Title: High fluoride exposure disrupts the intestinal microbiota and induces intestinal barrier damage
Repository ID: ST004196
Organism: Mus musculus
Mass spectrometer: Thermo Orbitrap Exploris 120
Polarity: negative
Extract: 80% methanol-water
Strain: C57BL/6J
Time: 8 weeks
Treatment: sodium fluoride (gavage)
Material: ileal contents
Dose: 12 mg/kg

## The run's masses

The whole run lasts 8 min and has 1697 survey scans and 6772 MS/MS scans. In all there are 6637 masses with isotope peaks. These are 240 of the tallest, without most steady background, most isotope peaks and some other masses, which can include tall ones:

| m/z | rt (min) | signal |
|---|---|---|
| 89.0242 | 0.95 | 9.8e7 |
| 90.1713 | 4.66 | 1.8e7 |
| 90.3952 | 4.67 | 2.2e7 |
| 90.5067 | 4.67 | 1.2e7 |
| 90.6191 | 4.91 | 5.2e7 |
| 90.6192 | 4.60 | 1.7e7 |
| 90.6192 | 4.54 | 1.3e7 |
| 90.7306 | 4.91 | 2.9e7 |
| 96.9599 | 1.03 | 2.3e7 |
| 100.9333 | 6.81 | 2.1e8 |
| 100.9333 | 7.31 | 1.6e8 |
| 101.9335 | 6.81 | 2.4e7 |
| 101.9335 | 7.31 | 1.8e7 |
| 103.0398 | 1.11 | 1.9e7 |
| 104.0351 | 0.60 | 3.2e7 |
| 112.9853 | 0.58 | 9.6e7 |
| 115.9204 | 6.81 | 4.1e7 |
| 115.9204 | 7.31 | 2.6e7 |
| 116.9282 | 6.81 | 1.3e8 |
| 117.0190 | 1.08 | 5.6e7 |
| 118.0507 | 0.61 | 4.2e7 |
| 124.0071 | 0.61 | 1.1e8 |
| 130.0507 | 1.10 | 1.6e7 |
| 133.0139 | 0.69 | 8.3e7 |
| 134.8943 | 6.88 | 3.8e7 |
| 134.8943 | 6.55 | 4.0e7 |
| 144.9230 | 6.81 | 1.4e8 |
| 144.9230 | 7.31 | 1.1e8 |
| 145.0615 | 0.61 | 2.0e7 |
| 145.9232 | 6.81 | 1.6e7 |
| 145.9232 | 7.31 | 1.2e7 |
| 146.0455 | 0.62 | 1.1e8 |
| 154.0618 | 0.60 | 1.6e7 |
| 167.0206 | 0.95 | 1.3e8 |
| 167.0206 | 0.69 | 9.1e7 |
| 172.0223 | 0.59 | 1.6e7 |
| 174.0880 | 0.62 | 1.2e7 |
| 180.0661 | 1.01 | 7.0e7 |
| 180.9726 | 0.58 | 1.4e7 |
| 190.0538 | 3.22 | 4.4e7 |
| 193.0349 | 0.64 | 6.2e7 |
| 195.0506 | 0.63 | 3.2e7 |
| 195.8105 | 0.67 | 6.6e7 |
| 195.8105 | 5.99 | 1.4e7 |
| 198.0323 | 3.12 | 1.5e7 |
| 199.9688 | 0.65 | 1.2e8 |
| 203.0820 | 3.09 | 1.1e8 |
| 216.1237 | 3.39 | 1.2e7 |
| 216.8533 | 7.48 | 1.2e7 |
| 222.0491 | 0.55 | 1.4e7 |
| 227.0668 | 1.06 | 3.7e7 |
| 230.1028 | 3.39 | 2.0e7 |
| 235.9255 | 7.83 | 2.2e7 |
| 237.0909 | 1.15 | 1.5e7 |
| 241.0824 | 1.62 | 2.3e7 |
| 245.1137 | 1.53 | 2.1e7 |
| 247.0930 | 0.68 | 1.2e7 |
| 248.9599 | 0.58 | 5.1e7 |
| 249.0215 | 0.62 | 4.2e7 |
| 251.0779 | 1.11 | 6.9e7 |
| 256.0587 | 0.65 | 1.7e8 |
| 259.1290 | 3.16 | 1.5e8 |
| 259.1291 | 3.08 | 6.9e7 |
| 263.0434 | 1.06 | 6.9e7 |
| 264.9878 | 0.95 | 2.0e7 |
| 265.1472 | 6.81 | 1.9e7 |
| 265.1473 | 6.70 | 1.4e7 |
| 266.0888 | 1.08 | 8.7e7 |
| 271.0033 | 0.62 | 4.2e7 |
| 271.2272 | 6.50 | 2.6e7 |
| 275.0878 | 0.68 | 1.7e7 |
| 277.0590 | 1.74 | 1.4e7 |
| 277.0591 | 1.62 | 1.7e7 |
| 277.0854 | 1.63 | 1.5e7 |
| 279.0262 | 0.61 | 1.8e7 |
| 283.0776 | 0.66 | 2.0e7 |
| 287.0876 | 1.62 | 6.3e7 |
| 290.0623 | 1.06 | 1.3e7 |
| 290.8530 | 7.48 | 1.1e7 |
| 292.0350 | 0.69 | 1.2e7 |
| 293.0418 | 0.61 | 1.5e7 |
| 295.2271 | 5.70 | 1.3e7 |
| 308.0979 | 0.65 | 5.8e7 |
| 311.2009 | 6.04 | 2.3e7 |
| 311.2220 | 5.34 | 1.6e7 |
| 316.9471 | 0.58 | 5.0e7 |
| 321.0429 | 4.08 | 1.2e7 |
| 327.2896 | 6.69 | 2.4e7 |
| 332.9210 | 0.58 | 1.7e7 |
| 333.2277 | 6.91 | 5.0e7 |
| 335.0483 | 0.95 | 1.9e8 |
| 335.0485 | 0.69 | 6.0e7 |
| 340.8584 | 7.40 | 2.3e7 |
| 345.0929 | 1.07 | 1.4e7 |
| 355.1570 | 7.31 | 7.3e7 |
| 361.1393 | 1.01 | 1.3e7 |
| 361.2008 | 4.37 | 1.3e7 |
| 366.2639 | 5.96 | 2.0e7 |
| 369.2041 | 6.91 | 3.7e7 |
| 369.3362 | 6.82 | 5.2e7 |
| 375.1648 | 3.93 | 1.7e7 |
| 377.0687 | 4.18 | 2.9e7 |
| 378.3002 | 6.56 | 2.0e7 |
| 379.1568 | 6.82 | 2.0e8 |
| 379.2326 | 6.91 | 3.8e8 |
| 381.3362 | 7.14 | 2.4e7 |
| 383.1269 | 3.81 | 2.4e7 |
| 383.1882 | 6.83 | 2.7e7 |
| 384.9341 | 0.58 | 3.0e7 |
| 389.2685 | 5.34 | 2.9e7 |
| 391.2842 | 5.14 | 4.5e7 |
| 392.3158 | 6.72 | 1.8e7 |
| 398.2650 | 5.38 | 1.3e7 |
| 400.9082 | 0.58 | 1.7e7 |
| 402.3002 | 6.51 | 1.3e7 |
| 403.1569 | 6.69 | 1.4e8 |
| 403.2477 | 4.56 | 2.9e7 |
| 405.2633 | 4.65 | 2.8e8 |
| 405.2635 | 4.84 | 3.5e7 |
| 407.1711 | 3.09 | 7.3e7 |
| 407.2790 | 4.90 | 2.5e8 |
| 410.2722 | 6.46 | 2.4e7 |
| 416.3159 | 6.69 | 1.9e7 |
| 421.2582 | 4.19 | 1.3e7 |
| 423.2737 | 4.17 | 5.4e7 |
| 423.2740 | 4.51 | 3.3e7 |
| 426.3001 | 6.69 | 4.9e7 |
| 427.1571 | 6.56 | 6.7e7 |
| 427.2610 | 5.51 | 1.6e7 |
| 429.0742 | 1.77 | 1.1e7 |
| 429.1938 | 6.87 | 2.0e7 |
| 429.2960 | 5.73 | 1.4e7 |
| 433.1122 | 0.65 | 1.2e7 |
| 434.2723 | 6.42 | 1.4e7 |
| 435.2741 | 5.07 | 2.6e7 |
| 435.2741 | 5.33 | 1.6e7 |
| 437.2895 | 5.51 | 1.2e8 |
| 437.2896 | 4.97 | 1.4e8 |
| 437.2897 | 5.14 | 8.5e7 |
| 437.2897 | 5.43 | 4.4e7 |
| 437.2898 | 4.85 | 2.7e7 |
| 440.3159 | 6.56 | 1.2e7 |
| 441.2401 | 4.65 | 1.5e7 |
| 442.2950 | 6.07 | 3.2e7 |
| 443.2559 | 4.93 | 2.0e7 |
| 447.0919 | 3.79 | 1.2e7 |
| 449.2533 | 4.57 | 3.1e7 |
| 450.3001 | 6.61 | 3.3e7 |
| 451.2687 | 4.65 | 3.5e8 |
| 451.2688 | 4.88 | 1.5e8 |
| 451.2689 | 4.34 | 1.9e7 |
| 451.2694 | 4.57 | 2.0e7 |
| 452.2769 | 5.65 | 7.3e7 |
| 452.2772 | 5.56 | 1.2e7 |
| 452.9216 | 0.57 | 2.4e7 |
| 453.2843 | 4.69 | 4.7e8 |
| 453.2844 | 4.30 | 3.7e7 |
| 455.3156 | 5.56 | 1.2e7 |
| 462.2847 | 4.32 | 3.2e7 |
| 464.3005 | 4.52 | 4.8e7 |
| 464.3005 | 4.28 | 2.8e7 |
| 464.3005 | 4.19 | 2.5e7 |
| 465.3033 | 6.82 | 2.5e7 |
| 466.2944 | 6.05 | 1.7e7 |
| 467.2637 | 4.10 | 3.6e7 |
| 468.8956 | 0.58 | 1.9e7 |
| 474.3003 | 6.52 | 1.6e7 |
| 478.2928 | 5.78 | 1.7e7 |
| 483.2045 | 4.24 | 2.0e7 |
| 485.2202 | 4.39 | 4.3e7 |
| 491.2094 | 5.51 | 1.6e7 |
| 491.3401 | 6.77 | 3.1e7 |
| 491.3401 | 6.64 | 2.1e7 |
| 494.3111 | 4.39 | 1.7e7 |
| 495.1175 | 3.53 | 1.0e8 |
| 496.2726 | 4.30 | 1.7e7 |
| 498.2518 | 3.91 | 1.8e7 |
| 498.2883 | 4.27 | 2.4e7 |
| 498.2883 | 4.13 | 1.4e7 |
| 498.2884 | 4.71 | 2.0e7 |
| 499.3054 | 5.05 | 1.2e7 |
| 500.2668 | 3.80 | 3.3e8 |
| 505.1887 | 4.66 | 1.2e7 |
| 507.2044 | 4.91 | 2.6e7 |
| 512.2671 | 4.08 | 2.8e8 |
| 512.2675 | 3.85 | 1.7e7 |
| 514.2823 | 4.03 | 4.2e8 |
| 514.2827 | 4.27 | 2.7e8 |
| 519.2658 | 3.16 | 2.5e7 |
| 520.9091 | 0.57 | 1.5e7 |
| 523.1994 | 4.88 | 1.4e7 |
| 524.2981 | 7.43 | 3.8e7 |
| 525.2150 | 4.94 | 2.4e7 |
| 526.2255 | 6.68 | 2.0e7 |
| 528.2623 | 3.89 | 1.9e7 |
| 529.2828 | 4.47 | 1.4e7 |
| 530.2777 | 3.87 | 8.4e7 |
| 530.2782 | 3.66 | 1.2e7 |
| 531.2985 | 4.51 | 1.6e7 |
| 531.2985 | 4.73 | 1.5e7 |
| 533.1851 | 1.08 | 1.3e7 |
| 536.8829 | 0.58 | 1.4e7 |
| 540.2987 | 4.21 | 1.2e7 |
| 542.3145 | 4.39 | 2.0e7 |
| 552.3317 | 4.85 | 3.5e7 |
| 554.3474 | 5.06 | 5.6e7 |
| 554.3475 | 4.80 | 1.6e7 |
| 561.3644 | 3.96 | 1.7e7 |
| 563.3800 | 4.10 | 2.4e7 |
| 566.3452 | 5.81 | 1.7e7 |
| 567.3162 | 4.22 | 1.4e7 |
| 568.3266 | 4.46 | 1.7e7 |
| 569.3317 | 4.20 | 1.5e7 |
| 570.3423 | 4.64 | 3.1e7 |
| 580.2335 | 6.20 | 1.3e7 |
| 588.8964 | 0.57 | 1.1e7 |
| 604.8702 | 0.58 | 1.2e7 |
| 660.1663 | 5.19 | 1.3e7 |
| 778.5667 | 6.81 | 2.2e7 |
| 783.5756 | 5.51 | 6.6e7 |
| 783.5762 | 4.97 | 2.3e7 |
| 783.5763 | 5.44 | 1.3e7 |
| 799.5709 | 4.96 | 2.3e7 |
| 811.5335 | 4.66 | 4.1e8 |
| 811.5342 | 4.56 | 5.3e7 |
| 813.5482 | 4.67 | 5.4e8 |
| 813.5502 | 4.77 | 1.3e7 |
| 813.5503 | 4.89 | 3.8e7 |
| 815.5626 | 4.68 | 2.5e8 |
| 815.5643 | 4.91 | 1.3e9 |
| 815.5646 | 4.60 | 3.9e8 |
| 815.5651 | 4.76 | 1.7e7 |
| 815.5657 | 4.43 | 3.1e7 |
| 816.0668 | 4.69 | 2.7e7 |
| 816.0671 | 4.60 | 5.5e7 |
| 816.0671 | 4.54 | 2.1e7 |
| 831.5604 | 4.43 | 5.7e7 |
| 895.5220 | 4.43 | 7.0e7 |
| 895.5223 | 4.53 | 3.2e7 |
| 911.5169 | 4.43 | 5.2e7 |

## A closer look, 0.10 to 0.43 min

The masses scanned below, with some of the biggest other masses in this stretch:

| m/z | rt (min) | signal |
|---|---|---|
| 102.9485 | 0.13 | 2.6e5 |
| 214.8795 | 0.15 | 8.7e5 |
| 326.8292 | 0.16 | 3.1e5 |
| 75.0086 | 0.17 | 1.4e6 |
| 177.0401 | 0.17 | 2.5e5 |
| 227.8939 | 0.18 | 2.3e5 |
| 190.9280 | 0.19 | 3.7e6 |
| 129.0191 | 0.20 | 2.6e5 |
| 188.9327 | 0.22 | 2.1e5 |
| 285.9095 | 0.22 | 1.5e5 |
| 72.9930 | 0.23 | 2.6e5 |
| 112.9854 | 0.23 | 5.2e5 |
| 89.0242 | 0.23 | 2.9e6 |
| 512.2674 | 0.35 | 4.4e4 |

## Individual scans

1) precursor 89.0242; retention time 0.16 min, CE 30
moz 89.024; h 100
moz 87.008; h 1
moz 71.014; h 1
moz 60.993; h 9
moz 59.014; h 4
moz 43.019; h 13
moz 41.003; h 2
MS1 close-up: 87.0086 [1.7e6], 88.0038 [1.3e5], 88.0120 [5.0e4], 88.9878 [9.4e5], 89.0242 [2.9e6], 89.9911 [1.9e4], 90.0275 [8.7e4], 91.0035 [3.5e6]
The ion is C3H5O3-. May be an in-source fragment.
Annotated peaks: 41.003 = C2HO- loss of CH4O2; 43.019 = C2H3O- loss of CH2O2; 59.014 = C2H3O2- loss of CH2O; 60.993 = CHO3- loss of C2H4; 71.014 = C3H3O2- loss of H2O; 89.024 = precursor

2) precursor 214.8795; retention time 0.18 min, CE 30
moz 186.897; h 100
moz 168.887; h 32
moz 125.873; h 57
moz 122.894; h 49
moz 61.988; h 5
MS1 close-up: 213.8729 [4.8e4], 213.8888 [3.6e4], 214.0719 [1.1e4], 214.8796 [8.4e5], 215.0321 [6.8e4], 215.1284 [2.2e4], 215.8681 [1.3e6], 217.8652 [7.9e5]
Likely inorganic or metal-containing ion.

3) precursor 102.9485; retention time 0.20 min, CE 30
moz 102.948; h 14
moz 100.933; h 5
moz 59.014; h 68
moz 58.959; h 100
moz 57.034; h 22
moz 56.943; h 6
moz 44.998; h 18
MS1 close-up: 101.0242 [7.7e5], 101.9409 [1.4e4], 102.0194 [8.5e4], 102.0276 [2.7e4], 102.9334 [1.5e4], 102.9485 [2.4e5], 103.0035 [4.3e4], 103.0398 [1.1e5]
Neutral losses: CO2 to 58.959. No confident formula. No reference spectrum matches.

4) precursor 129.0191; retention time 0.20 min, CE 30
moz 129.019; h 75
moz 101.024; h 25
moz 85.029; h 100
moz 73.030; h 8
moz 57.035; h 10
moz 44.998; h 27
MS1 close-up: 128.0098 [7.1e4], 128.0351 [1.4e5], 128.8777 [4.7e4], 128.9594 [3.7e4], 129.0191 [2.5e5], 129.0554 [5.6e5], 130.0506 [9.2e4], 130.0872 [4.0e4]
The ion is C5H5O4-. May be an in-source fragment.
Annotated peaks: 44.998 = CHO2- loss of C4H4O2; 57.035 = C3H5O- loss of C2O3; 73.030 = C3H5O2- loss of C2O2; 85.029 = C4H5O2- loss of CO2; 101.024 = C4H5O3- loss of CO; 129.019 = precursor

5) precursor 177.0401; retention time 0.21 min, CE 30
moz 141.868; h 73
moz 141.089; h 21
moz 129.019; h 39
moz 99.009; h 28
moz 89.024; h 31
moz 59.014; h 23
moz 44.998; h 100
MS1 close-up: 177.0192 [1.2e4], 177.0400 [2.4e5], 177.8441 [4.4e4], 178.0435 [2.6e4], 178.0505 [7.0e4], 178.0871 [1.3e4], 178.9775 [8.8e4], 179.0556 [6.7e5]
The ion is C6H9O6-.
Annotated peaks: 44.998 = CHO2-; 59.014 = C2H3O2-; 89.024 = C3H5O3- loss of C3H4O3; 99.009 = C4H3O3- loss of C2H6O3; 129.019 = C5H5O4- loss of CH4O2

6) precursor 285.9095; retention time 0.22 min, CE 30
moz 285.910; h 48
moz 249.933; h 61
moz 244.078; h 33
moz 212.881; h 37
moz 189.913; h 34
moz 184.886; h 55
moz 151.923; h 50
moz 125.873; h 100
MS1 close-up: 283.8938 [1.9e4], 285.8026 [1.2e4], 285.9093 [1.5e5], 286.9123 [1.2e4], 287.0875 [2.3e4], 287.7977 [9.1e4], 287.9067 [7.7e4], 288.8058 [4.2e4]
Likely inorganic or metal-containing ion.

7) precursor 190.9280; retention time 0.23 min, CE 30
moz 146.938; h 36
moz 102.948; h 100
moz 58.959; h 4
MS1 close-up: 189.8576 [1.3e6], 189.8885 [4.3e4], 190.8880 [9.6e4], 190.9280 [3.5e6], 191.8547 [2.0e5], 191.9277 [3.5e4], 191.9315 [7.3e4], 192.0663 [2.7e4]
Likely inorganic or metal-containing ion.

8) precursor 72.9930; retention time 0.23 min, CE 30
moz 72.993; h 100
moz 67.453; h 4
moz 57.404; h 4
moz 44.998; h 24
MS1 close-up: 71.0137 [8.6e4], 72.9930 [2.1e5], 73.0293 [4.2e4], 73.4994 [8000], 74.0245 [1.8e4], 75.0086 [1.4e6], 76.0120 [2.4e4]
The ion is C2HO3-. This scan alone may not settle the call.
Annotated peaks: 44.998 = CHO2- loss of CO; 72.993 = precursor
Structure candidates for C2H2O3 [M-H]-, most likely first: 0.37 glyoxylate, O=CC(=O)O; 0.63 none of these

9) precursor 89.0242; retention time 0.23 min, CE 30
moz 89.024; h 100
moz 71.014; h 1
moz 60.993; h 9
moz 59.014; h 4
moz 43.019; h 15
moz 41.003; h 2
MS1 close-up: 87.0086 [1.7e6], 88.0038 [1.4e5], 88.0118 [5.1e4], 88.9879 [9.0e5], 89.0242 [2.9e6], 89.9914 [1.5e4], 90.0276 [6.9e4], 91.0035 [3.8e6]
The ion is C3H5O3-. May be an in-source fragment.
Annotated peaks: 41.003 = C2HO- loss of CH4O2; 43.019 = C2H3O- loss of CH2O2; 59.014 = C2H3O2- loss of CH2O; 60.993 = CHO3- loss of C2H4; 71.014 = C3H3O2- loss of H2O; 89.024 = precursor

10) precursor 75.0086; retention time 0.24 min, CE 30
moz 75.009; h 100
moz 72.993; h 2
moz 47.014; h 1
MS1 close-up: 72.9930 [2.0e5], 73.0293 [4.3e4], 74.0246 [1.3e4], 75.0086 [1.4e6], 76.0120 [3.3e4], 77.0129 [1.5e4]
The ion is C2H3O3-. May be an in-source fragment.

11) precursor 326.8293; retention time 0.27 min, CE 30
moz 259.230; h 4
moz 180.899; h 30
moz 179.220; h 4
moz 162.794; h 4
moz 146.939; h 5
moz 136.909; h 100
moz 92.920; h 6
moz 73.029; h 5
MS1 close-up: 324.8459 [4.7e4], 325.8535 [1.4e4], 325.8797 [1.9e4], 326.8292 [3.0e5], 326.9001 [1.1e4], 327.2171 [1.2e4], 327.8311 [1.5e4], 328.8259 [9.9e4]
Likely inorganic or metal-containing ion.

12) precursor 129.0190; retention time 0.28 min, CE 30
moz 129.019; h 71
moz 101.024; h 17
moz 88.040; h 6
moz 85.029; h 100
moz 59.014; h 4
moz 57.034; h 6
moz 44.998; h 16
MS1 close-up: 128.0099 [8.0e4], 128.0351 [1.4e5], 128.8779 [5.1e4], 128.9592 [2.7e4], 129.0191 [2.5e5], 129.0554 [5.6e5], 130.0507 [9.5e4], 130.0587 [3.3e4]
The ion is C5H5O4-. May be an in-source fragment.
Annotated peaks: 44.998 = CHO2- loss of C4H4O2; 57.034 = C3H5O- loss of C2O3; 59.014 = C2H3O2- loss of C3H2O2; 85.029 = C4H5O2- loss of CO2; 101.024 = C4H5O3- loss of CO; 129.019 = precursor

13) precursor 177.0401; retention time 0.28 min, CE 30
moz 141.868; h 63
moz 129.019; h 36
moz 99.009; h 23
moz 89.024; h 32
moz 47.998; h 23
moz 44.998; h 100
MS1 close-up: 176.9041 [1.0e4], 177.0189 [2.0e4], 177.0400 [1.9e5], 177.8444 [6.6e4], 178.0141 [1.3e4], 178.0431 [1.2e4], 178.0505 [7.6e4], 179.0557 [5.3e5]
The ion is C6H9O6-.
Annotated peaks: 44.998 = CHO2-; 89.024 = C3H5O3- loss of C3H4O3; 99.009 = C4H3O3- loss of C2H6O3; 129.019 = C5H5O4- loss of CH4O2

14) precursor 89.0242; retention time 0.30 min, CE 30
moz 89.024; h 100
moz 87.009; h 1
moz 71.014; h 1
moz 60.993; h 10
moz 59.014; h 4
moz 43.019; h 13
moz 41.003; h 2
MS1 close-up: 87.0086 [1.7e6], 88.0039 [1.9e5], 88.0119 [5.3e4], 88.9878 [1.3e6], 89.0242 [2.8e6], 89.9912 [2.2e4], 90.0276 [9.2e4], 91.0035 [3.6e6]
The ion is C3H5O3-. May be an in-source fragment.
Annotated peaks: 41.003 = C2HO- loss of CH4O2; 43.019 = C2H3O- loss of CH2O2; 59.014 = C2H3O2- loss of CH2O; 60.993 = CHO3- loss of C2H4; 71.014 = C3H3O2- loss of H2O; 89.024 = precursor

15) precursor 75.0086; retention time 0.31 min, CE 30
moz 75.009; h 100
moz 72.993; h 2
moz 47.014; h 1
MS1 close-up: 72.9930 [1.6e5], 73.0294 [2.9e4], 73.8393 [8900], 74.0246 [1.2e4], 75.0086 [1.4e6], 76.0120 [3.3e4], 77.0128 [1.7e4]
The ion is C2H3O3-. May be an in-source fragment.

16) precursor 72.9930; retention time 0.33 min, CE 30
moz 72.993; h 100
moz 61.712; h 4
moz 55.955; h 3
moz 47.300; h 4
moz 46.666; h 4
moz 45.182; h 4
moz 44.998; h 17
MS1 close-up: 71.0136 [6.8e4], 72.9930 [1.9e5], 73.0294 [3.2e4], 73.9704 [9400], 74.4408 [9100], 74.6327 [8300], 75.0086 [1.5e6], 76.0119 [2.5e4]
The ion is C2HO3-.

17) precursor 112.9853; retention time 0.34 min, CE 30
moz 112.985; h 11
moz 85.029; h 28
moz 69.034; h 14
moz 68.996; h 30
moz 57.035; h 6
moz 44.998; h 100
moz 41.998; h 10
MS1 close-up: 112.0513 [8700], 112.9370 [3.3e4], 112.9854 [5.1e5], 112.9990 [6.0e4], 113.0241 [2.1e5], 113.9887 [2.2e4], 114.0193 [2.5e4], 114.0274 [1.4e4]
Ion C2F3O2-, likely [M-H]- of C2HF3O2; structure open. Some main peaks are unassigned, so the spectrum may be mixed.

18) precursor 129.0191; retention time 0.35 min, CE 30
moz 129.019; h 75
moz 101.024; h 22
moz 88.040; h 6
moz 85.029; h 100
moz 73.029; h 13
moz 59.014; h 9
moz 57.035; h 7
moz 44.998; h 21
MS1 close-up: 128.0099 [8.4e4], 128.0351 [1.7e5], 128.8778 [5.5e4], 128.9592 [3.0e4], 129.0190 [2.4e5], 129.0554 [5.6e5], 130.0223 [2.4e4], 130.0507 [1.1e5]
The ion is C5H5O4-. May be an in-source fragment.
Annotated peaks: 44.998 = CHO2- loss of C4H4O2; 57.035 = C3H5O- loss of C2O3; 59.014 = C2H3O2- loss of C3H2O2; 73.029 = C3H5O2- loss of C2O2; 85.029 = C4H5O2- loss of CO2; 101.024 = C4H5O3- loss of CO; 129.019 = precursor

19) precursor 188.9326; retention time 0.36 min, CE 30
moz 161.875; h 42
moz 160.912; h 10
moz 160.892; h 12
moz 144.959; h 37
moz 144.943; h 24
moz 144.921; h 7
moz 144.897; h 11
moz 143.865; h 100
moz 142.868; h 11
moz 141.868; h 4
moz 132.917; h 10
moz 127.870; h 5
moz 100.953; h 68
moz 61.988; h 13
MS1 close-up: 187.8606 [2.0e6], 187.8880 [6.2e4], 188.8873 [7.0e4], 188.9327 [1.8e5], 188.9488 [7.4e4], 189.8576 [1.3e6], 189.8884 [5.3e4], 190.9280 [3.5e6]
Likely inorganic or metal-containing ion. The spectrum may be mixed.

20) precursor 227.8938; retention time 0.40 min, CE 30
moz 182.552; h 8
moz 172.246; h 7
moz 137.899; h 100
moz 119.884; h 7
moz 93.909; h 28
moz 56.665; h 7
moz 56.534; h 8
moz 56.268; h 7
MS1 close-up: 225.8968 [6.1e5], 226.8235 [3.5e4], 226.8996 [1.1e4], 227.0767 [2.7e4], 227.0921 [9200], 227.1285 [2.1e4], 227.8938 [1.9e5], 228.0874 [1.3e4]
Likely inorganic or metal-containing ion. This scan alone may not settle the call.

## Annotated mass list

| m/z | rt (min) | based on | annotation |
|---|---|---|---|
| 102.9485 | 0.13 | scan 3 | unknown |
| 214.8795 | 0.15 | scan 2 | probably an inorganic or metal-containing ion |
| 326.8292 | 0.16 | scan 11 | probably an inorganic or metal-containing ion |
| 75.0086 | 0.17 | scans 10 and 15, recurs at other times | probably C2H3O3- (perhaps background, or a peak's tail) |
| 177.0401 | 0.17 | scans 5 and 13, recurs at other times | C6H9O6- (perhaps background, or a peak's tail) |
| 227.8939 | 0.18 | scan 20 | probably an inorganic or metal-containing ion |
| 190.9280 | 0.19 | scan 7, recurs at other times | probably an inorganic or metal-containing ion (perhaps background, or a peak's tail) |
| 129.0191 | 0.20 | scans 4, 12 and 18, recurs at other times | C5H5O4- (perhaps background, or a peak's tail) |
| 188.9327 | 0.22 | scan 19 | probably an inorganic or metal-containing ion |
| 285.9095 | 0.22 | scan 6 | probably an inorganic or metal-containing ion |
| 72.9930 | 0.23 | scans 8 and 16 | probably C2HO3- |
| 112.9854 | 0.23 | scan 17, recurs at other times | probably C2HF3O2 [M-H]- (the spectrum may be mixed) (perhaps background, or a peak's tail) |
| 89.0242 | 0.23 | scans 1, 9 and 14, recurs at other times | C3H5O3- (perhaps background, or a peak's tail) |
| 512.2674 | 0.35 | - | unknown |